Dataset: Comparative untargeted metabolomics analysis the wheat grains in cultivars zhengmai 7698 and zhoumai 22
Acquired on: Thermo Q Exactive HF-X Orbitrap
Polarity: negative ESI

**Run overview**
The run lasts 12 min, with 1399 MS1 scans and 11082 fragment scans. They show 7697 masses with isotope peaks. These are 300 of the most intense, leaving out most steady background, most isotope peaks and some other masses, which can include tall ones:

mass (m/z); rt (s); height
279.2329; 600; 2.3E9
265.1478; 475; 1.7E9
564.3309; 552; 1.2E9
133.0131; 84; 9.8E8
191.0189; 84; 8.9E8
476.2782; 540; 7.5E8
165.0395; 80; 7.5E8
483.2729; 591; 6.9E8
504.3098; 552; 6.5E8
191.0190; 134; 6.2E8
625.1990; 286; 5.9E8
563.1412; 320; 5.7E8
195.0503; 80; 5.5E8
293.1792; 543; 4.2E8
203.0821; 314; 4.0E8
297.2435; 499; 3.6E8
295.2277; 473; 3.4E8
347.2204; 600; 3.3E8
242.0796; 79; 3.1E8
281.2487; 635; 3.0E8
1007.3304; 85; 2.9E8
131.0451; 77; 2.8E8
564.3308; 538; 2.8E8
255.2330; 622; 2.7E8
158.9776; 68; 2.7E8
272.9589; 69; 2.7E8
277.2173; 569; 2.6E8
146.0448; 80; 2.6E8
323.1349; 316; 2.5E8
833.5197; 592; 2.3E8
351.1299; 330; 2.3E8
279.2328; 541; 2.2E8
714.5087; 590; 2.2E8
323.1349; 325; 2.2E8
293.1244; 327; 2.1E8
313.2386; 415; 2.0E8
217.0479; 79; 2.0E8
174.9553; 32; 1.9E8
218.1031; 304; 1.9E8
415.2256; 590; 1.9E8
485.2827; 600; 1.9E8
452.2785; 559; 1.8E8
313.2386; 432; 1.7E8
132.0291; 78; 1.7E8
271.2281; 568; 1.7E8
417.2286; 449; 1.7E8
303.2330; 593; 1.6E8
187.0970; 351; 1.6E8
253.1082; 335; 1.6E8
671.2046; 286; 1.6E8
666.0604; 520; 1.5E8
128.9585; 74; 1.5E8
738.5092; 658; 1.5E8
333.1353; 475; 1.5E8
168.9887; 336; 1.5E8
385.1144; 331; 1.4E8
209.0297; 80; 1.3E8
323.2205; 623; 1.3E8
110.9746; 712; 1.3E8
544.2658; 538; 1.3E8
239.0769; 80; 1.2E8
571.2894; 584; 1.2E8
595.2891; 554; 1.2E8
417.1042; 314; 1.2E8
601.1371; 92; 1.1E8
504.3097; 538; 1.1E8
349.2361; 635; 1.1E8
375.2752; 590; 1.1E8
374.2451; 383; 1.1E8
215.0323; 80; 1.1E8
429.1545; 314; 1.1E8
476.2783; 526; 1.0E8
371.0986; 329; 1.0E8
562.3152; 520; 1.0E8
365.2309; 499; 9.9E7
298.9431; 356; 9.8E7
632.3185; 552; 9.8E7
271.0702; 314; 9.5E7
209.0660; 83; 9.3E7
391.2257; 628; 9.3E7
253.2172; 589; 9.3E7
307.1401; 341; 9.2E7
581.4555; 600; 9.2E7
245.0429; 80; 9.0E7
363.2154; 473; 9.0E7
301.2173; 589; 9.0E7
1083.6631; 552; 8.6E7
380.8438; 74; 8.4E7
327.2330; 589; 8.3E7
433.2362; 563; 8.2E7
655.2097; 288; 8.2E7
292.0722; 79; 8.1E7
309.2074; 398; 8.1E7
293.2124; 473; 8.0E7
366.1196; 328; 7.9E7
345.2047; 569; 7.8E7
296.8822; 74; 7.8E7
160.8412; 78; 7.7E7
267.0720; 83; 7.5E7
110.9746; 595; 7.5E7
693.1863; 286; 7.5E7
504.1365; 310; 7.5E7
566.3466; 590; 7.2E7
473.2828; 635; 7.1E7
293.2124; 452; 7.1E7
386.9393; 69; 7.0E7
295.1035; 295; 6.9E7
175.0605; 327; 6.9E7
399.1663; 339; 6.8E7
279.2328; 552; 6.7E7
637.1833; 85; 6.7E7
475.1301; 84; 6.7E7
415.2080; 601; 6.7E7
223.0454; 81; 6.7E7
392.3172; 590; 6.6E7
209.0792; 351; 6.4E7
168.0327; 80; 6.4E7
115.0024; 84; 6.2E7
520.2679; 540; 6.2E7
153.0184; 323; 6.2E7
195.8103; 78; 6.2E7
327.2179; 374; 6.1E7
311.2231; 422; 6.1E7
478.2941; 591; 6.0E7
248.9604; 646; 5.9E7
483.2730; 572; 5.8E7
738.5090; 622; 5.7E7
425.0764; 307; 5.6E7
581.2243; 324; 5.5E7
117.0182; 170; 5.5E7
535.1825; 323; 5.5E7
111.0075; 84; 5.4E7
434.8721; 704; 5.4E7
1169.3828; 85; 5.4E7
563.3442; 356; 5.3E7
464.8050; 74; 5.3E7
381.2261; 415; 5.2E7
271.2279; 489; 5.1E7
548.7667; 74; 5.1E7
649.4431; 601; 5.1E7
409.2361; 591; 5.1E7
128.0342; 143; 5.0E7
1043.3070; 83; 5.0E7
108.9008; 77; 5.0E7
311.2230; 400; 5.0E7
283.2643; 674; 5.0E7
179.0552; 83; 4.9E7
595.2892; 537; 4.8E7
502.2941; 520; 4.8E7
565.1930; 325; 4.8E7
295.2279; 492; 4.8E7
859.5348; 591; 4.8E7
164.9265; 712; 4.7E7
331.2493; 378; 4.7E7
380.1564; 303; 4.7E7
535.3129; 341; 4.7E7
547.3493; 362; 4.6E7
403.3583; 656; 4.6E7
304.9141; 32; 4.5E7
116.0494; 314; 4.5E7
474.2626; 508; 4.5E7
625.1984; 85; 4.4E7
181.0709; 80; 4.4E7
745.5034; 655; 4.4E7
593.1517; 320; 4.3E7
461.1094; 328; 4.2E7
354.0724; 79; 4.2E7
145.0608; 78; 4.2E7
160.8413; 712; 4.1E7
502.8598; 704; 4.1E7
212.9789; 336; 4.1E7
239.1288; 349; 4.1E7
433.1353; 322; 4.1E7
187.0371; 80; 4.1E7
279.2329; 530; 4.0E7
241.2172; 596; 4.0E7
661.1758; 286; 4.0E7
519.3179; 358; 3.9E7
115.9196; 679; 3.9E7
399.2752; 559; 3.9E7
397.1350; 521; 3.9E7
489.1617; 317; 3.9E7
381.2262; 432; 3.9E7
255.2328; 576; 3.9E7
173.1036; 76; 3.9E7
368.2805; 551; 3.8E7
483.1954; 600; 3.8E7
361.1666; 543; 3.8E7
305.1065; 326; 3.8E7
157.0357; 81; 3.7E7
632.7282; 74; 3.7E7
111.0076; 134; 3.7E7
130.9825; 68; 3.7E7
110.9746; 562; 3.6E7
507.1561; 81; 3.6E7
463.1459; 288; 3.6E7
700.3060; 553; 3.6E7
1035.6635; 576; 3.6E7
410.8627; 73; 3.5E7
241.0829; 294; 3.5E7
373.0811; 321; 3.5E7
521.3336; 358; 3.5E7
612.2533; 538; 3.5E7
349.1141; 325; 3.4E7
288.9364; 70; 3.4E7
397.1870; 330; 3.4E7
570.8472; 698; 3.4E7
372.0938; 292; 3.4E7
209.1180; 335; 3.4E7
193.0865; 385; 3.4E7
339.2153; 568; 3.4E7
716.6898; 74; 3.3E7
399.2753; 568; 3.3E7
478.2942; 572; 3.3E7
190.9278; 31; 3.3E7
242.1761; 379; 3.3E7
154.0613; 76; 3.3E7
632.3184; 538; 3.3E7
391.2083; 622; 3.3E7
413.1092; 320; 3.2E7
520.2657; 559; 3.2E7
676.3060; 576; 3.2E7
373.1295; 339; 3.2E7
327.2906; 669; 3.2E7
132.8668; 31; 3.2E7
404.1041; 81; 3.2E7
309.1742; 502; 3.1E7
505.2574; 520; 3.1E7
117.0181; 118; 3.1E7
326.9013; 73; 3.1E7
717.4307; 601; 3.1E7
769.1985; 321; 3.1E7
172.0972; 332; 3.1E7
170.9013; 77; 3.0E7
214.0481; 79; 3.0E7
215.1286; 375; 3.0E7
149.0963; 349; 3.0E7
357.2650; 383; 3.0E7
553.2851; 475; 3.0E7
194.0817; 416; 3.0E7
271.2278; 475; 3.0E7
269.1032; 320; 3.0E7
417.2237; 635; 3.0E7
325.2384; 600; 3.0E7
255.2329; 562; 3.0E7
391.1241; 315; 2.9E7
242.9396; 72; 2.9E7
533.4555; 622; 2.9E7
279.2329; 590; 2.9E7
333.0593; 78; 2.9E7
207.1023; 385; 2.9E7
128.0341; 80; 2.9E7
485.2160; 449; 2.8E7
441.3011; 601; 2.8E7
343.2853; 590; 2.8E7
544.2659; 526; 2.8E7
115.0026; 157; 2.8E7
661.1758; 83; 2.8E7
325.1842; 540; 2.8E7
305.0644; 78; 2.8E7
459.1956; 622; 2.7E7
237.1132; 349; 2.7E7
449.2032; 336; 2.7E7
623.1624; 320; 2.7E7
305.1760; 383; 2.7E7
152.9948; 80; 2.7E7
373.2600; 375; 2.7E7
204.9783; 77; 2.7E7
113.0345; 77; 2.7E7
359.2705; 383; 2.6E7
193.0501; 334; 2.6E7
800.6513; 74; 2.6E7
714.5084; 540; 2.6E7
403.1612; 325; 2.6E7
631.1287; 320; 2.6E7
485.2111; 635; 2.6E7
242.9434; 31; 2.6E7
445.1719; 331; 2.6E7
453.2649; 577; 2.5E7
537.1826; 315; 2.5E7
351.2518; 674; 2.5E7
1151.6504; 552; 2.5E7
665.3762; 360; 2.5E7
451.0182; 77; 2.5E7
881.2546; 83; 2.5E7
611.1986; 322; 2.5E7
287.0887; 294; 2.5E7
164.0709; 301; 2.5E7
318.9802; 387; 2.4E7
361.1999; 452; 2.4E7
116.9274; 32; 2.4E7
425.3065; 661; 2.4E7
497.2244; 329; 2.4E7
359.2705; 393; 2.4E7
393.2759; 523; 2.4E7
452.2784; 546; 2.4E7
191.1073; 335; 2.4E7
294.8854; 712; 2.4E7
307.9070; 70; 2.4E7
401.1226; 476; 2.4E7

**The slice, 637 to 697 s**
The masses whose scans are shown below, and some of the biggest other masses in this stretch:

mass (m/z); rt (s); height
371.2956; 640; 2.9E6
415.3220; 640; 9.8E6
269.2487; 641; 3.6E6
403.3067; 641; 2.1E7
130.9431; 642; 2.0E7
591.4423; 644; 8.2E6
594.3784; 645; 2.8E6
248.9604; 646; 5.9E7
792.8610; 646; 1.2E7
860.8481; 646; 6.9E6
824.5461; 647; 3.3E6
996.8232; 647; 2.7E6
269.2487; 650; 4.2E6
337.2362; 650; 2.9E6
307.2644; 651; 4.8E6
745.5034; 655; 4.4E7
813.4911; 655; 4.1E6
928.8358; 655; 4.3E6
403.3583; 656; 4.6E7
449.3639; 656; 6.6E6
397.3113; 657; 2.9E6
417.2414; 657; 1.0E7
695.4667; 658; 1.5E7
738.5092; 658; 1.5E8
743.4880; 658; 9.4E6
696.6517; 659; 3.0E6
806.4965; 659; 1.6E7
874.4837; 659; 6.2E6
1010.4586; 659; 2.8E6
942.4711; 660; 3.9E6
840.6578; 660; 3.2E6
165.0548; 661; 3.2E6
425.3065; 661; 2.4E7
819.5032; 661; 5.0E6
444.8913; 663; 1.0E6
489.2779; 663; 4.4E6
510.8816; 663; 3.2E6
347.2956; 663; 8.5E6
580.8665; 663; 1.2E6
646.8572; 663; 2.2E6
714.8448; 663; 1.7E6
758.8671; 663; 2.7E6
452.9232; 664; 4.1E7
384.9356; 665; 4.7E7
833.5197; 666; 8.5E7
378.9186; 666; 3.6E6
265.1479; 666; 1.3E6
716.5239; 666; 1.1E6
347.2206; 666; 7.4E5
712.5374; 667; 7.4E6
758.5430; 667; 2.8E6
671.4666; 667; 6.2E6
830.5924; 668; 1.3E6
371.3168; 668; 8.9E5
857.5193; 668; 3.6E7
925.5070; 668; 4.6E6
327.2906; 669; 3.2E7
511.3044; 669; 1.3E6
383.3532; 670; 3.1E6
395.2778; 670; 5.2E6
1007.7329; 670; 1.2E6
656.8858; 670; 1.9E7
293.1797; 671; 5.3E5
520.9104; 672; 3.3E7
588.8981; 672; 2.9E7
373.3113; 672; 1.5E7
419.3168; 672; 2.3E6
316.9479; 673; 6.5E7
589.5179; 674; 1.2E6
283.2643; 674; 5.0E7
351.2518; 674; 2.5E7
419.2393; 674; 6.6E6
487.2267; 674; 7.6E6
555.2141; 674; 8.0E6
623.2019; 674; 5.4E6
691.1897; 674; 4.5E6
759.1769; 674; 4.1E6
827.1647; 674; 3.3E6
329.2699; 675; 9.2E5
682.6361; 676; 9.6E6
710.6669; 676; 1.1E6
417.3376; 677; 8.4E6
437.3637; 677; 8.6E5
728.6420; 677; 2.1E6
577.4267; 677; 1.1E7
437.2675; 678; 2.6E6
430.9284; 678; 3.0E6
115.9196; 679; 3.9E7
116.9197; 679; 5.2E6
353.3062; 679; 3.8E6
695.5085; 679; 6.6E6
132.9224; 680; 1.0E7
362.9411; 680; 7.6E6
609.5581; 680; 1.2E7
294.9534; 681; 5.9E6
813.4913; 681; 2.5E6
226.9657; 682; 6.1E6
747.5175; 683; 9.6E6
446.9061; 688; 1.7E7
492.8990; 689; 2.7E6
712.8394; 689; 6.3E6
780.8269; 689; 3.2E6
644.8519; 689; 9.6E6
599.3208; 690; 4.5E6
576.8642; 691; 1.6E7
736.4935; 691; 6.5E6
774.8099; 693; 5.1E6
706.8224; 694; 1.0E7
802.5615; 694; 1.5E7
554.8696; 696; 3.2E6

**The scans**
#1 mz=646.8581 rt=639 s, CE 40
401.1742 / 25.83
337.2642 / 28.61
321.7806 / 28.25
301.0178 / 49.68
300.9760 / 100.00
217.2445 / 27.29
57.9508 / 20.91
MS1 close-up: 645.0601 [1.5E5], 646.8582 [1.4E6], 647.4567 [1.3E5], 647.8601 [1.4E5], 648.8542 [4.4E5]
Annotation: Likely inorganic or metal-containing ion. This scan alone may not settle the call.

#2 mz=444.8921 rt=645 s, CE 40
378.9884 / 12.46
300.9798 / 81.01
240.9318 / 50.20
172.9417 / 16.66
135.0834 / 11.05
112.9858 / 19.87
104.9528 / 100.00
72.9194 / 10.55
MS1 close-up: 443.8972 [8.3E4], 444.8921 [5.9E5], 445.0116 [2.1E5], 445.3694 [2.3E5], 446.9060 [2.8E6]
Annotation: Likely inorganic or metal-containing ion. The spectrum may be mixed.

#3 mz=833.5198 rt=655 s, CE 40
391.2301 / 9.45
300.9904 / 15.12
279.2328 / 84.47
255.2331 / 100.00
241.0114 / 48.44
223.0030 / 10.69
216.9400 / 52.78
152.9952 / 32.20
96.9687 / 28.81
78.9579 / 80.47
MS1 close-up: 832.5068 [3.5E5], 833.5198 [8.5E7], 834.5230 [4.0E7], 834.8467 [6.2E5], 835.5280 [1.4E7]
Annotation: Level 3: PI 16:0_18:2 | C43H79O13P | [M-H]-. Chain lengths come from the fragments; sn-positions and double-bond positions are open.
Peak formulas, by exact mass: 78.9579: O3P-; 96.9687: H2O4P-; 152.9952: C3H6O5P-; 391.2301: C19H35O8-

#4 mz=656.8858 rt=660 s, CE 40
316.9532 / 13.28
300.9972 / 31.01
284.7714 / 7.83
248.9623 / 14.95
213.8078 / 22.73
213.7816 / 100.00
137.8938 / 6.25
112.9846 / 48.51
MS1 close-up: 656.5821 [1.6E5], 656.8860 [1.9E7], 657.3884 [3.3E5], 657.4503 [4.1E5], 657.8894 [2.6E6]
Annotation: Likely inorganic or metal-containing ion. This scan alone may not settle the call.

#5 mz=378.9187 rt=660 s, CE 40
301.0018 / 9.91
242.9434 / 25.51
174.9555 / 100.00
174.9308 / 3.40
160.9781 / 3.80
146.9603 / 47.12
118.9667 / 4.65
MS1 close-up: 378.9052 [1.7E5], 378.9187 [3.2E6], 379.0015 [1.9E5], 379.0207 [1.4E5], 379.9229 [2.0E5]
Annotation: Likely inorganic or metal-containing ion.

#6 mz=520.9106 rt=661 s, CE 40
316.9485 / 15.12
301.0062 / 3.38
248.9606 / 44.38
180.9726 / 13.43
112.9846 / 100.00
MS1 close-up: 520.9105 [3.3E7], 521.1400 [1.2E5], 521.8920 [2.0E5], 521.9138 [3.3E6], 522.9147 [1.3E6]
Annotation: Likely inorganic or metal-containing ion.

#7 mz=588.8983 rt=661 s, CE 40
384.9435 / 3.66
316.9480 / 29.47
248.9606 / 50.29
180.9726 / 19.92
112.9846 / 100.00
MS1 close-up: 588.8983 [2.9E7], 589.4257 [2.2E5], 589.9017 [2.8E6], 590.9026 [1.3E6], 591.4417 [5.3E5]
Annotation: Likely inorganic or metal-containing ion.

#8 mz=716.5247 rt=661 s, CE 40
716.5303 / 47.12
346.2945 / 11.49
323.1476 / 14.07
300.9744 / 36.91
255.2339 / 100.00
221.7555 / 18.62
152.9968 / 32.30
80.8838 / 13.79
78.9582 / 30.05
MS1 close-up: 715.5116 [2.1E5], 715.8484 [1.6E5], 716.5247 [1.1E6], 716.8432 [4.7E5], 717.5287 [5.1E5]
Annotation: Tentative composition C39H75NO8P-. This scan alone may not settle the call.

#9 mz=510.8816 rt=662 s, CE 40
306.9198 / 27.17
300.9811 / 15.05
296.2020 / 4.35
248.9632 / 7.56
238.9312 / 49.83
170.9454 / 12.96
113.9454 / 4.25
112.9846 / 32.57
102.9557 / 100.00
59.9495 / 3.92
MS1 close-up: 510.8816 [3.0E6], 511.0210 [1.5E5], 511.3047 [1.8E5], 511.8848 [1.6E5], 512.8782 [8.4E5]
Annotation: Likely inorganic or metal-containing ion.

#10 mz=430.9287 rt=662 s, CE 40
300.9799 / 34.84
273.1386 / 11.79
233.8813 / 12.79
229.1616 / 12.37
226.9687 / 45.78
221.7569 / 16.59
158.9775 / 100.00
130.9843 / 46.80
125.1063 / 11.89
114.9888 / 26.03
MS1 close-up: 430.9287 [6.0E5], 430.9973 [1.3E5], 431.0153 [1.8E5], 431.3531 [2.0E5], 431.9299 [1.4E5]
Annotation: Likely inorganic or metal-containing ion.

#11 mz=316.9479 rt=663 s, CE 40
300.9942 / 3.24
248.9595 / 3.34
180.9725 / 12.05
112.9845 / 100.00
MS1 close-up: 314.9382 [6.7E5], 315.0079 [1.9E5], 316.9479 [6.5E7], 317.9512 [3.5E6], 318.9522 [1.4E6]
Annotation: Reads as salt cluster ion (C5HO6F6Na2-).

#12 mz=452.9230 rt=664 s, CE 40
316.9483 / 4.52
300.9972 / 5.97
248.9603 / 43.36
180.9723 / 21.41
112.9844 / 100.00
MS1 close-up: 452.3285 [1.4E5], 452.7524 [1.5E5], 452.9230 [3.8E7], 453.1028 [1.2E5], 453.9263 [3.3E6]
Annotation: Likely inorganic or metal-containing ion.

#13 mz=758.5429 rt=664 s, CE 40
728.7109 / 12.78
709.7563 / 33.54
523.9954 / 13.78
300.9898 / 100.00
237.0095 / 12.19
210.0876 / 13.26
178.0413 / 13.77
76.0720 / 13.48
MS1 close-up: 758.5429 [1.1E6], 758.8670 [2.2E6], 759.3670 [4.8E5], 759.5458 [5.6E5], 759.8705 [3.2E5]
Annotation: Ion formula C41H76NO11-; adduct and structure open. Another ion of the same compound would help confirm this. Some main peaks are unassigned, so the spectrum may be mixed. The spectrum may be mixed.

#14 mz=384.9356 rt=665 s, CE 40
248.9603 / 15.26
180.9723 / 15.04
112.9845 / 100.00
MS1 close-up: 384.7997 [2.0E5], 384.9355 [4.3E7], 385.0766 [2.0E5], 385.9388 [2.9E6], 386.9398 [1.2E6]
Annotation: Reads as salt cluster ion (C6O6F9Na2-).

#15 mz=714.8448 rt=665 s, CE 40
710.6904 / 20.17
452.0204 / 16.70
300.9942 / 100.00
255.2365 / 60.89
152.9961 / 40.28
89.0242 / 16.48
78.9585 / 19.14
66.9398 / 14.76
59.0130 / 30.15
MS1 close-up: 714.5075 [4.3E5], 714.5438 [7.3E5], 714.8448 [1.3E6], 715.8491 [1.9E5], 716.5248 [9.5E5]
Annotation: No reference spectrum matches. No confident formula.

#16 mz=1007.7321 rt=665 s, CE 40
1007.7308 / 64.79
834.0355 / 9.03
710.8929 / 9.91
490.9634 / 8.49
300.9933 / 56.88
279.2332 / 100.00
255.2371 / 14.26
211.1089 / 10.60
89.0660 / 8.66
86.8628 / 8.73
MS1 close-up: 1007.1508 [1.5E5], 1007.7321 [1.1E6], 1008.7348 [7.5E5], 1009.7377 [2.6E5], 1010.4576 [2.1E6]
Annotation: Tentative composition C58H104O11P-. This scan alone may not settle the call.

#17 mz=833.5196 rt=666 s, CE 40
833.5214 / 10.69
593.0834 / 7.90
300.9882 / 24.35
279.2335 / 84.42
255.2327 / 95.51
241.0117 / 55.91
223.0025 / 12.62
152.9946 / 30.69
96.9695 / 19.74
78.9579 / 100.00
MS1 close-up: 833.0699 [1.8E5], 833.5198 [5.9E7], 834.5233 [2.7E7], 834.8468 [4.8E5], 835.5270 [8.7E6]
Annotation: C43H78O13P-; most likely C43H79O13P as [M-H]-. No structure assigned.

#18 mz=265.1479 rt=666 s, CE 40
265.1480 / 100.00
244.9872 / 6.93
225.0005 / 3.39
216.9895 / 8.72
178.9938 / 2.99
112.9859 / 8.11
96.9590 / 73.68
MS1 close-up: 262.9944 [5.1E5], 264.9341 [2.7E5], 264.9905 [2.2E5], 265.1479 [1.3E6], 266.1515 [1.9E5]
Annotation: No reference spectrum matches. Tentative formulas, best first: C12H25O4S- 0.34.

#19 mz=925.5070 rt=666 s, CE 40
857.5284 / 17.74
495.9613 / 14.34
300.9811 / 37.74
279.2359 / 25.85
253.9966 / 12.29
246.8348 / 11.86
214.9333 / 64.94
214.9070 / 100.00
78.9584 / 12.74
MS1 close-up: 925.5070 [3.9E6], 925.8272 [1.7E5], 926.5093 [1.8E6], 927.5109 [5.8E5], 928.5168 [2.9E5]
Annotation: Tentative composition C46H79NaO15P-. Another ion of the same compound would help confirm this. Some main peaks are unassigned, so the spectrum may be mixed.

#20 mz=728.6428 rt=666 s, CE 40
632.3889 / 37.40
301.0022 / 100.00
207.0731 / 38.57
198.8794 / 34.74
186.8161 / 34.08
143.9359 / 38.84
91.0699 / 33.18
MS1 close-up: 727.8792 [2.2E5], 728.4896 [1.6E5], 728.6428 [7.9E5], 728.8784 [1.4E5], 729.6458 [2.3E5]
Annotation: Tentative composition C43H86NO7-. This scan alone may not settle the call. Some main peaks are unassigned, so the spectrum may be mixed.

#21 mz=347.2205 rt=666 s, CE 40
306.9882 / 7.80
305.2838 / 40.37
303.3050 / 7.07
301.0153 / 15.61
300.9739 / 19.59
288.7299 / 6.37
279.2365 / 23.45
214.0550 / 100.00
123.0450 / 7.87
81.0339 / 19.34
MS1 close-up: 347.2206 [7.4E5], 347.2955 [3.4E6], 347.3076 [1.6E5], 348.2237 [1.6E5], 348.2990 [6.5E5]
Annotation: Tentative composition C19H32NaO4-. Another ion of the same compound would help confirm this. The spectrum may be mixed.

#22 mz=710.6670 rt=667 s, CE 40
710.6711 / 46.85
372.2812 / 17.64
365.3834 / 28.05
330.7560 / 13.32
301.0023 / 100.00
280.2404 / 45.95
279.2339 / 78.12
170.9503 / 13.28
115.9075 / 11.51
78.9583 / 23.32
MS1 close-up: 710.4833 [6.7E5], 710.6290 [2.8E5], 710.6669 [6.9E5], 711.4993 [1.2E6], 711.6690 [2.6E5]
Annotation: Tentative composition C44H88NO5-. The spectrum may be mixed.

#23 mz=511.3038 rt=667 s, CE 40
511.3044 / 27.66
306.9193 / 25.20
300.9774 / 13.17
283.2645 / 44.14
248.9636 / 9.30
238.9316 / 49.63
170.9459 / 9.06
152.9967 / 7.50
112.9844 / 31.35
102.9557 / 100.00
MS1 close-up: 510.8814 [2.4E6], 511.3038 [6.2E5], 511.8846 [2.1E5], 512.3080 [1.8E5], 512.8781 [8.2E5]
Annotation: Tentative composition C24H48O9P-. Some main peaks are unassigned, so the spectrum may be mixed. The spectrum may be mixed.

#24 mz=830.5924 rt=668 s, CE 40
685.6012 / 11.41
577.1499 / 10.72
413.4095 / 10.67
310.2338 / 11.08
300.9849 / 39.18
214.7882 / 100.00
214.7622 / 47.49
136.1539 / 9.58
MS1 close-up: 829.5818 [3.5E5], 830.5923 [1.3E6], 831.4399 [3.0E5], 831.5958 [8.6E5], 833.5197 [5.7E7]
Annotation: Tentative composition C45H85NO10P-. Some main peaks are unassigned, so the spectrum may be mixed.

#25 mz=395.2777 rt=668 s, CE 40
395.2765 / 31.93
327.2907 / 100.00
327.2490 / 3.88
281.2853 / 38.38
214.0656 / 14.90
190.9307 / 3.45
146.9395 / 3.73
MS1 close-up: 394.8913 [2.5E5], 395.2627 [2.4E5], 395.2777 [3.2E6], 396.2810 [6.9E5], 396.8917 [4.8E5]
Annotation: Tentative composition C21H40NaO5-. Another ion of the same compound would help confirm this.

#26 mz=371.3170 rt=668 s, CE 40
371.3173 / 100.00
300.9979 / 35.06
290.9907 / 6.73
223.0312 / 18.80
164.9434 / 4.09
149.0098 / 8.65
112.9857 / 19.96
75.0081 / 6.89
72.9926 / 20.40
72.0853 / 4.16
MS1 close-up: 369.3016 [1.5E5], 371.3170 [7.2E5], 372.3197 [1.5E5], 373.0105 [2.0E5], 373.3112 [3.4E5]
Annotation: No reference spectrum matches. No confident formula.

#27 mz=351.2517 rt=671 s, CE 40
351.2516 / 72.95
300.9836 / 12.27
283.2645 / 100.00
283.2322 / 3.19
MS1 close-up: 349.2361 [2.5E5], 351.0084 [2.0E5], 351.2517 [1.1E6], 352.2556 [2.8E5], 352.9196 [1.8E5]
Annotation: Tentative composition C19H36NaO4-. Another ion of the same compound would help confirm this.

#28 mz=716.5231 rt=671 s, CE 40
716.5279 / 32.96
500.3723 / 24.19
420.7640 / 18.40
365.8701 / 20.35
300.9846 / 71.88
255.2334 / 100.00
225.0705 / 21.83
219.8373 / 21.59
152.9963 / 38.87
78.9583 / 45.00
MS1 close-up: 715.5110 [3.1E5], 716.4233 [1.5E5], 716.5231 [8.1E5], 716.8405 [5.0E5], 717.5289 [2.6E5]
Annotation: Tentative composition C39H75NO8P-.

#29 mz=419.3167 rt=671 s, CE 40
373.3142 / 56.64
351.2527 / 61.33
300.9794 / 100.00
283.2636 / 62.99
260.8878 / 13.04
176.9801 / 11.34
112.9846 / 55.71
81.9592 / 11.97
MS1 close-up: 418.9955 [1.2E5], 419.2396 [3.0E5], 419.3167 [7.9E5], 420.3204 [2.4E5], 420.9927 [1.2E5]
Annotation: Tentative composition C26H43O4-.

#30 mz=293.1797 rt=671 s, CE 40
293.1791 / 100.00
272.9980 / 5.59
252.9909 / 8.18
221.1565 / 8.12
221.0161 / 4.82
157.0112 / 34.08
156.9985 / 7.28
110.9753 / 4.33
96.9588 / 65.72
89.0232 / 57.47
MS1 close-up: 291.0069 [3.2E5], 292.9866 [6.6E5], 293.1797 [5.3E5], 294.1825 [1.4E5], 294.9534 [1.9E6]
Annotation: C14H29O4S-; most likely C14H30O4S as [M-H]-. No structure assigned. Likely class: Organic sulfuric acids and derivatives.
Peak formulas, by exact mass: 89.0232: C3H5O3-; 96.9588: HO4S-; 110.9753: CH3O4S-; 221.1565: C11H25O2S-; 293.1791: C14H29O4S- (precursor)
Candidates for C14H30O4S [M-H]-, with the chance of each: 46% sodium-tetradecyl-sulfate, CCCCC(CC)CCC(CC(C)C)OS(=O)(=O)O; 11% Myristyl sulfate, CCCCCCCCCCCCCCOS(=O)(=O)O; 43% none of these

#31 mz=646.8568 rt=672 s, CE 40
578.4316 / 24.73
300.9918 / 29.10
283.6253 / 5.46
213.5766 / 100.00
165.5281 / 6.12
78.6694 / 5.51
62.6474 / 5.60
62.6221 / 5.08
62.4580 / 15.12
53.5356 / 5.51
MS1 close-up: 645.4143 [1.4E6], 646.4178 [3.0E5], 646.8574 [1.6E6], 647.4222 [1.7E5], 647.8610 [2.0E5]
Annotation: Likely inorganic or metal-containing ion. This scan alone may not settle the call.

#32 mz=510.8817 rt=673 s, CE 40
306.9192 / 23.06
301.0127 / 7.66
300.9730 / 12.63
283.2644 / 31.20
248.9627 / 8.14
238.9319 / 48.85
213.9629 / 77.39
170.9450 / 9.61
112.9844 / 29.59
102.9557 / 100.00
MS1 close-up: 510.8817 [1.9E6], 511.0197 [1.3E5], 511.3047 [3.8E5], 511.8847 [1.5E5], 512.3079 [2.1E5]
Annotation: Likely inorganic or metal-containing ion.

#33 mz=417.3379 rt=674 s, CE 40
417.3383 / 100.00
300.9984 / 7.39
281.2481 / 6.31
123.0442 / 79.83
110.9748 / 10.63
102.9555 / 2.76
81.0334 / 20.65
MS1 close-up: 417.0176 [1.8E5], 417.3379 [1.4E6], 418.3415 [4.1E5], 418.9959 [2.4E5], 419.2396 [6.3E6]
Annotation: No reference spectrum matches. Tentative formulas, best first: C27H45O3- 0.55. The first would be C27H46O3 as [M-H]-. Under C27H45O3-: assigned ions: 123.0442 C7H7O2-, 81.0334 C5H5O-.

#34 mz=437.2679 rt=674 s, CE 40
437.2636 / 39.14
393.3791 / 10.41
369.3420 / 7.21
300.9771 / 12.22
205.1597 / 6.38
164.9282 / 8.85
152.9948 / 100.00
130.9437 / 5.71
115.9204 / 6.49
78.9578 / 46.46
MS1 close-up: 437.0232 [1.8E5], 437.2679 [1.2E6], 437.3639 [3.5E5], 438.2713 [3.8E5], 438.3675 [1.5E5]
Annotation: Probably LPA 18:0, C21H43O7P, as [M-H]-. This scan alone may not settle the call.
Peak formulas, by exact mass: 78.9578: O3P-; 152.9948: C3H6O5P-; 437.2636: C21H42O7P- (precursor)

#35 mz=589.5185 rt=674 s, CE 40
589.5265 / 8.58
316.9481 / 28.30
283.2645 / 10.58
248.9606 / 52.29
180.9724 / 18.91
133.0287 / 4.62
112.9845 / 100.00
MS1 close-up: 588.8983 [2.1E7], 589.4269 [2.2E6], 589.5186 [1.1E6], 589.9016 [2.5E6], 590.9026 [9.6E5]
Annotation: Likely inorganic or metal-containing ion. The spectrum may be mixed.

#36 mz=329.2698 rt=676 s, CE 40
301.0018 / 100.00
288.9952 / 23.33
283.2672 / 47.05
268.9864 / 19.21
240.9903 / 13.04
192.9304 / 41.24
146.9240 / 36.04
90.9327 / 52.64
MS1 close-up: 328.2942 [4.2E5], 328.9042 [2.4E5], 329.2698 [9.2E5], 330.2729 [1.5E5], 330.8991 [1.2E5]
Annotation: Tentative composition C19H37O4-. Some main peaks are unassigned, so the spectrum may be mixed.

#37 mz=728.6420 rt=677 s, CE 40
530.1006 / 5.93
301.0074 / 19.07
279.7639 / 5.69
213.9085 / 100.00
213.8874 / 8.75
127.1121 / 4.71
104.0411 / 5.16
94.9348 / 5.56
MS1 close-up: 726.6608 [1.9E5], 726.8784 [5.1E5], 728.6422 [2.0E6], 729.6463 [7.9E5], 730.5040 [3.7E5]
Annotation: Tentative composition C43H86NO7-. This scan alone may not settle the call. Some main peaks are unassigned, so the spectrum may be mixed.

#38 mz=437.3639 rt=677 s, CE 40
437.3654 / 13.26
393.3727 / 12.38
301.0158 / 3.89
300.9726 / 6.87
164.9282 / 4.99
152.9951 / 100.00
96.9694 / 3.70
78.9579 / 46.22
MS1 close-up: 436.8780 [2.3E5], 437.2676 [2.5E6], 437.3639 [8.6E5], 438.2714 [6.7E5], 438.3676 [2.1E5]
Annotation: Tentative composition C27H49O4-. This scan alone may not settle the call. Some main peaks are unassigned, so the spectrum may be mixed. The spectrum may be mixed.

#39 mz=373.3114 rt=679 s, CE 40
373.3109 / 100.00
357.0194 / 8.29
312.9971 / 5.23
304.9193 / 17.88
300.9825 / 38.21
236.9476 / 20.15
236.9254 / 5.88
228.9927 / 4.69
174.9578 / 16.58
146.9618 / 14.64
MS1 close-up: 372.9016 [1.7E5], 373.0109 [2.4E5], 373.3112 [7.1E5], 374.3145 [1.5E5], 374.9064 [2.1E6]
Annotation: Ion formula C25H41O2-; adduct and structure open. This scan alone may not settle the call. Some main peaks are unassigned, so the spectrum may be mixed.

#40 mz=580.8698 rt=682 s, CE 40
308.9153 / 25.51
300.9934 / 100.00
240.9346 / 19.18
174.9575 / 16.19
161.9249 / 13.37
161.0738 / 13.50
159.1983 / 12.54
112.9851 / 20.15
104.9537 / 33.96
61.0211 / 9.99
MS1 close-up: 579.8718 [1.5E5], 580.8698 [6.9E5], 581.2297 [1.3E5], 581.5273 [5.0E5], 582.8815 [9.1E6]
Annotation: Likely inorganic or metal-containing ion.

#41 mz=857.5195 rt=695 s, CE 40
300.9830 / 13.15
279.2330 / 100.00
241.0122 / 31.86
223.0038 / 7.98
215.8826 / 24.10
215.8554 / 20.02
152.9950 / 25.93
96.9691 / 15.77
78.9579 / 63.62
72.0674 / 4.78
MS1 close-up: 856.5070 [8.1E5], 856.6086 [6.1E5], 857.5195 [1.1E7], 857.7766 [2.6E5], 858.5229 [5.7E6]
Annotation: Ion formula C45H78O13P-; adduct and structure open.

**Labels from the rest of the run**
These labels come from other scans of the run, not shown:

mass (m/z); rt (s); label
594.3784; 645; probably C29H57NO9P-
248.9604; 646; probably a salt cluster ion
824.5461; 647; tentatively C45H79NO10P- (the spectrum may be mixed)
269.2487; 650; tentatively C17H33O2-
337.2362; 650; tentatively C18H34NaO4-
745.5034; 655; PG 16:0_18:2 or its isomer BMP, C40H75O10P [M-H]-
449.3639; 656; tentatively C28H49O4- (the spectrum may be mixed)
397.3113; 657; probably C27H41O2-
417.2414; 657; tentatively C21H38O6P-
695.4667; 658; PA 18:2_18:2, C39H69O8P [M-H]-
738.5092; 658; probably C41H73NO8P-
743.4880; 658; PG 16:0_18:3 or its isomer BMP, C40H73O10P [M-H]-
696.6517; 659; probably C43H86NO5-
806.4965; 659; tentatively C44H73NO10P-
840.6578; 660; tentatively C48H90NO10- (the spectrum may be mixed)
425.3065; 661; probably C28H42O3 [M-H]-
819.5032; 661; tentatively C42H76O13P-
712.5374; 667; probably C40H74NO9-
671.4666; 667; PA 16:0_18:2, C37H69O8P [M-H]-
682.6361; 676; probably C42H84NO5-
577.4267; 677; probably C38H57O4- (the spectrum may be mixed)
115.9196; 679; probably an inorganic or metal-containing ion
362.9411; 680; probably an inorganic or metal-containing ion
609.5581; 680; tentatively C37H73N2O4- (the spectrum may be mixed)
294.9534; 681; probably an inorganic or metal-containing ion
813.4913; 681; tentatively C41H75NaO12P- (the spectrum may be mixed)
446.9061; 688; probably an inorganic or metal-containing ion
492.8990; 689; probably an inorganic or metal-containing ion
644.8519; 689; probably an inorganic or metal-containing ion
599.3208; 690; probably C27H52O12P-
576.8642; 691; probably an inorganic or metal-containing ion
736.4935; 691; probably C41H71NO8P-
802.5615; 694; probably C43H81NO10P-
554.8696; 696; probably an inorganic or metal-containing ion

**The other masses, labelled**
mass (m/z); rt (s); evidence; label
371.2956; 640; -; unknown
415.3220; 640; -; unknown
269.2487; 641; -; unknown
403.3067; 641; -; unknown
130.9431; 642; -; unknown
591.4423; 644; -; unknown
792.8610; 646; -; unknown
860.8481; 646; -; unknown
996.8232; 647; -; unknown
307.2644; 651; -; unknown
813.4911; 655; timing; probably [M-H+HCOONa]- of the molecule that gives 745.5034 (PG 16:0_18:2 or its isomer BMP)
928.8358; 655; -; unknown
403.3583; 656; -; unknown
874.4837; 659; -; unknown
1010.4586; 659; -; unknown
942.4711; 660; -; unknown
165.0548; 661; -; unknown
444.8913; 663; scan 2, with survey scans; probably an isotope peak of 442.8942
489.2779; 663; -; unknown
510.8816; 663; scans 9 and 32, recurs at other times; probably an inorganic or metal-containing ion (perhaps background, or a peak's tail)
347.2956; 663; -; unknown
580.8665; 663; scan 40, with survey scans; probably an isotope peak of 578.8693
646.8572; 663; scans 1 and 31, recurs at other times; probably an inorganic or metal-containing ion (perhaps background, or a peak's tail)
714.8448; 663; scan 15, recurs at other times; unknown (perhaps background, or a peak's tail)
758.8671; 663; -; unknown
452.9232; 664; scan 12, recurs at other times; probably an inorganic or metal-containing ion (perhaps background, or a peak's tail)
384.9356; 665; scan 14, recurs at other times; probably a salt cluster ion (perhaps background, or a peak's tail)
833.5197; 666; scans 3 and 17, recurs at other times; PI 16:0_18:2, C43H79O13P [M-H]- (perhaps background, or a peak's tail)
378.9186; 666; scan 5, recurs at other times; probably an inorganic or metal-containing ion (perhaps background, or a peak's tail)
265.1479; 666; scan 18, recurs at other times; unknown (perhaps background, or a peak's tail)
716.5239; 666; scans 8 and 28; tentatively C39H75NO8P-
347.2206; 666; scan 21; tentatively C19H32NaO4- (the spectrum may be mixed)
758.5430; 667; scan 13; probably C41H76NO11- (the spectrum may be mixed)
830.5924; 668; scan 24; tentatively C45H85NO10P- (the spectrum may be mixed)
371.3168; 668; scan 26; unknown
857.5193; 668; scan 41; probably C45H78O13P-
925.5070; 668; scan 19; tentatively C46H79NaO15P- (the spectrum may be mixed)
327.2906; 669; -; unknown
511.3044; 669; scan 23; tentatively C24H48O9P- (the spectrum may be mixed)
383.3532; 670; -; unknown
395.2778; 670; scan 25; tentatively C21H40NaO5-
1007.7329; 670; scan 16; tentatively C58H104O11P-
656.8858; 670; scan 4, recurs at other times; probably an inorganic or metal-containing ion (perhaps background, or a peak's tail)
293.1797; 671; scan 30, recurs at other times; probably C14H30O4S [M-H]- (perhaps background, or a peak's tail)
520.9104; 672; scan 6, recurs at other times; probably an inorganic or metal-containing ion (perhaps background, or a peak's tail)
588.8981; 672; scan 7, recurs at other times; probably an inorganic or metal-containing ion (perhaps background, or a peak's tail)
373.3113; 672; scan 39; probably C25H41O2- (the spectrum may be mixed)
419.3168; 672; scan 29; tentatively C26H43O4-
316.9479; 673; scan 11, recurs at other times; probably a salt cluster ion (perhaps background, or a peak's tail)
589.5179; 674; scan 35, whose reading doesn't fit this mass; unknown
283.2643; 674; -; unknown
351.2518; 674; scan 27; tentatively C19H36NaO4-
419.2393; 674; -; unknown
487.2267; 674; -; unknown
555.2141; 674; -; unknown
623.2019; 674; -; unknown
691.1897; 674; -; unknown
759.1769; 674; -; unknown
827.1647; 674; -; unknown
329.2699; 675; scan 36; tentatively C19H37O4- (the spectrum may be mixed)
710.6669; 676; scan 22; tentatively C44H88NO5- (the spectrum may be mixed)
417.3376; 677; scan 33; unknown
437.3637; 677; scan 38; tentatively C27H49O4- (the spectrum may be mixed)
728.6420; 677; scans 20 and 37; tentatively C43H86NO7- (the spectrum may be mixed)
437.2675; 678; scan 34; likely LPA 18:0, C21H43O7P [M-H]-
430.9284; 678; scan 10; probably an inorganic or metal-containing ion
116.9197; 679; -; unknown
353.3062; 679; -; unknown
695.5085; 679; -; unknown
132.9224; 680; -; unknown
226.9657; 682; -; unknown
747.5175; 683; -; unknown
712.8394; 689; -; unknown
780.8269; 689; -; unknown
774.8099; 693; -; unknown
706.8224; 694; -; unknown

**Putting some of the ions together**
- At 655 s, 2 masses probably come from one molecule, PG 16:0_18:2 or its isomer BMP (C40H75O10P): 745.5034 [M-H]- and 813.4911 [M-H+HCOONa]-.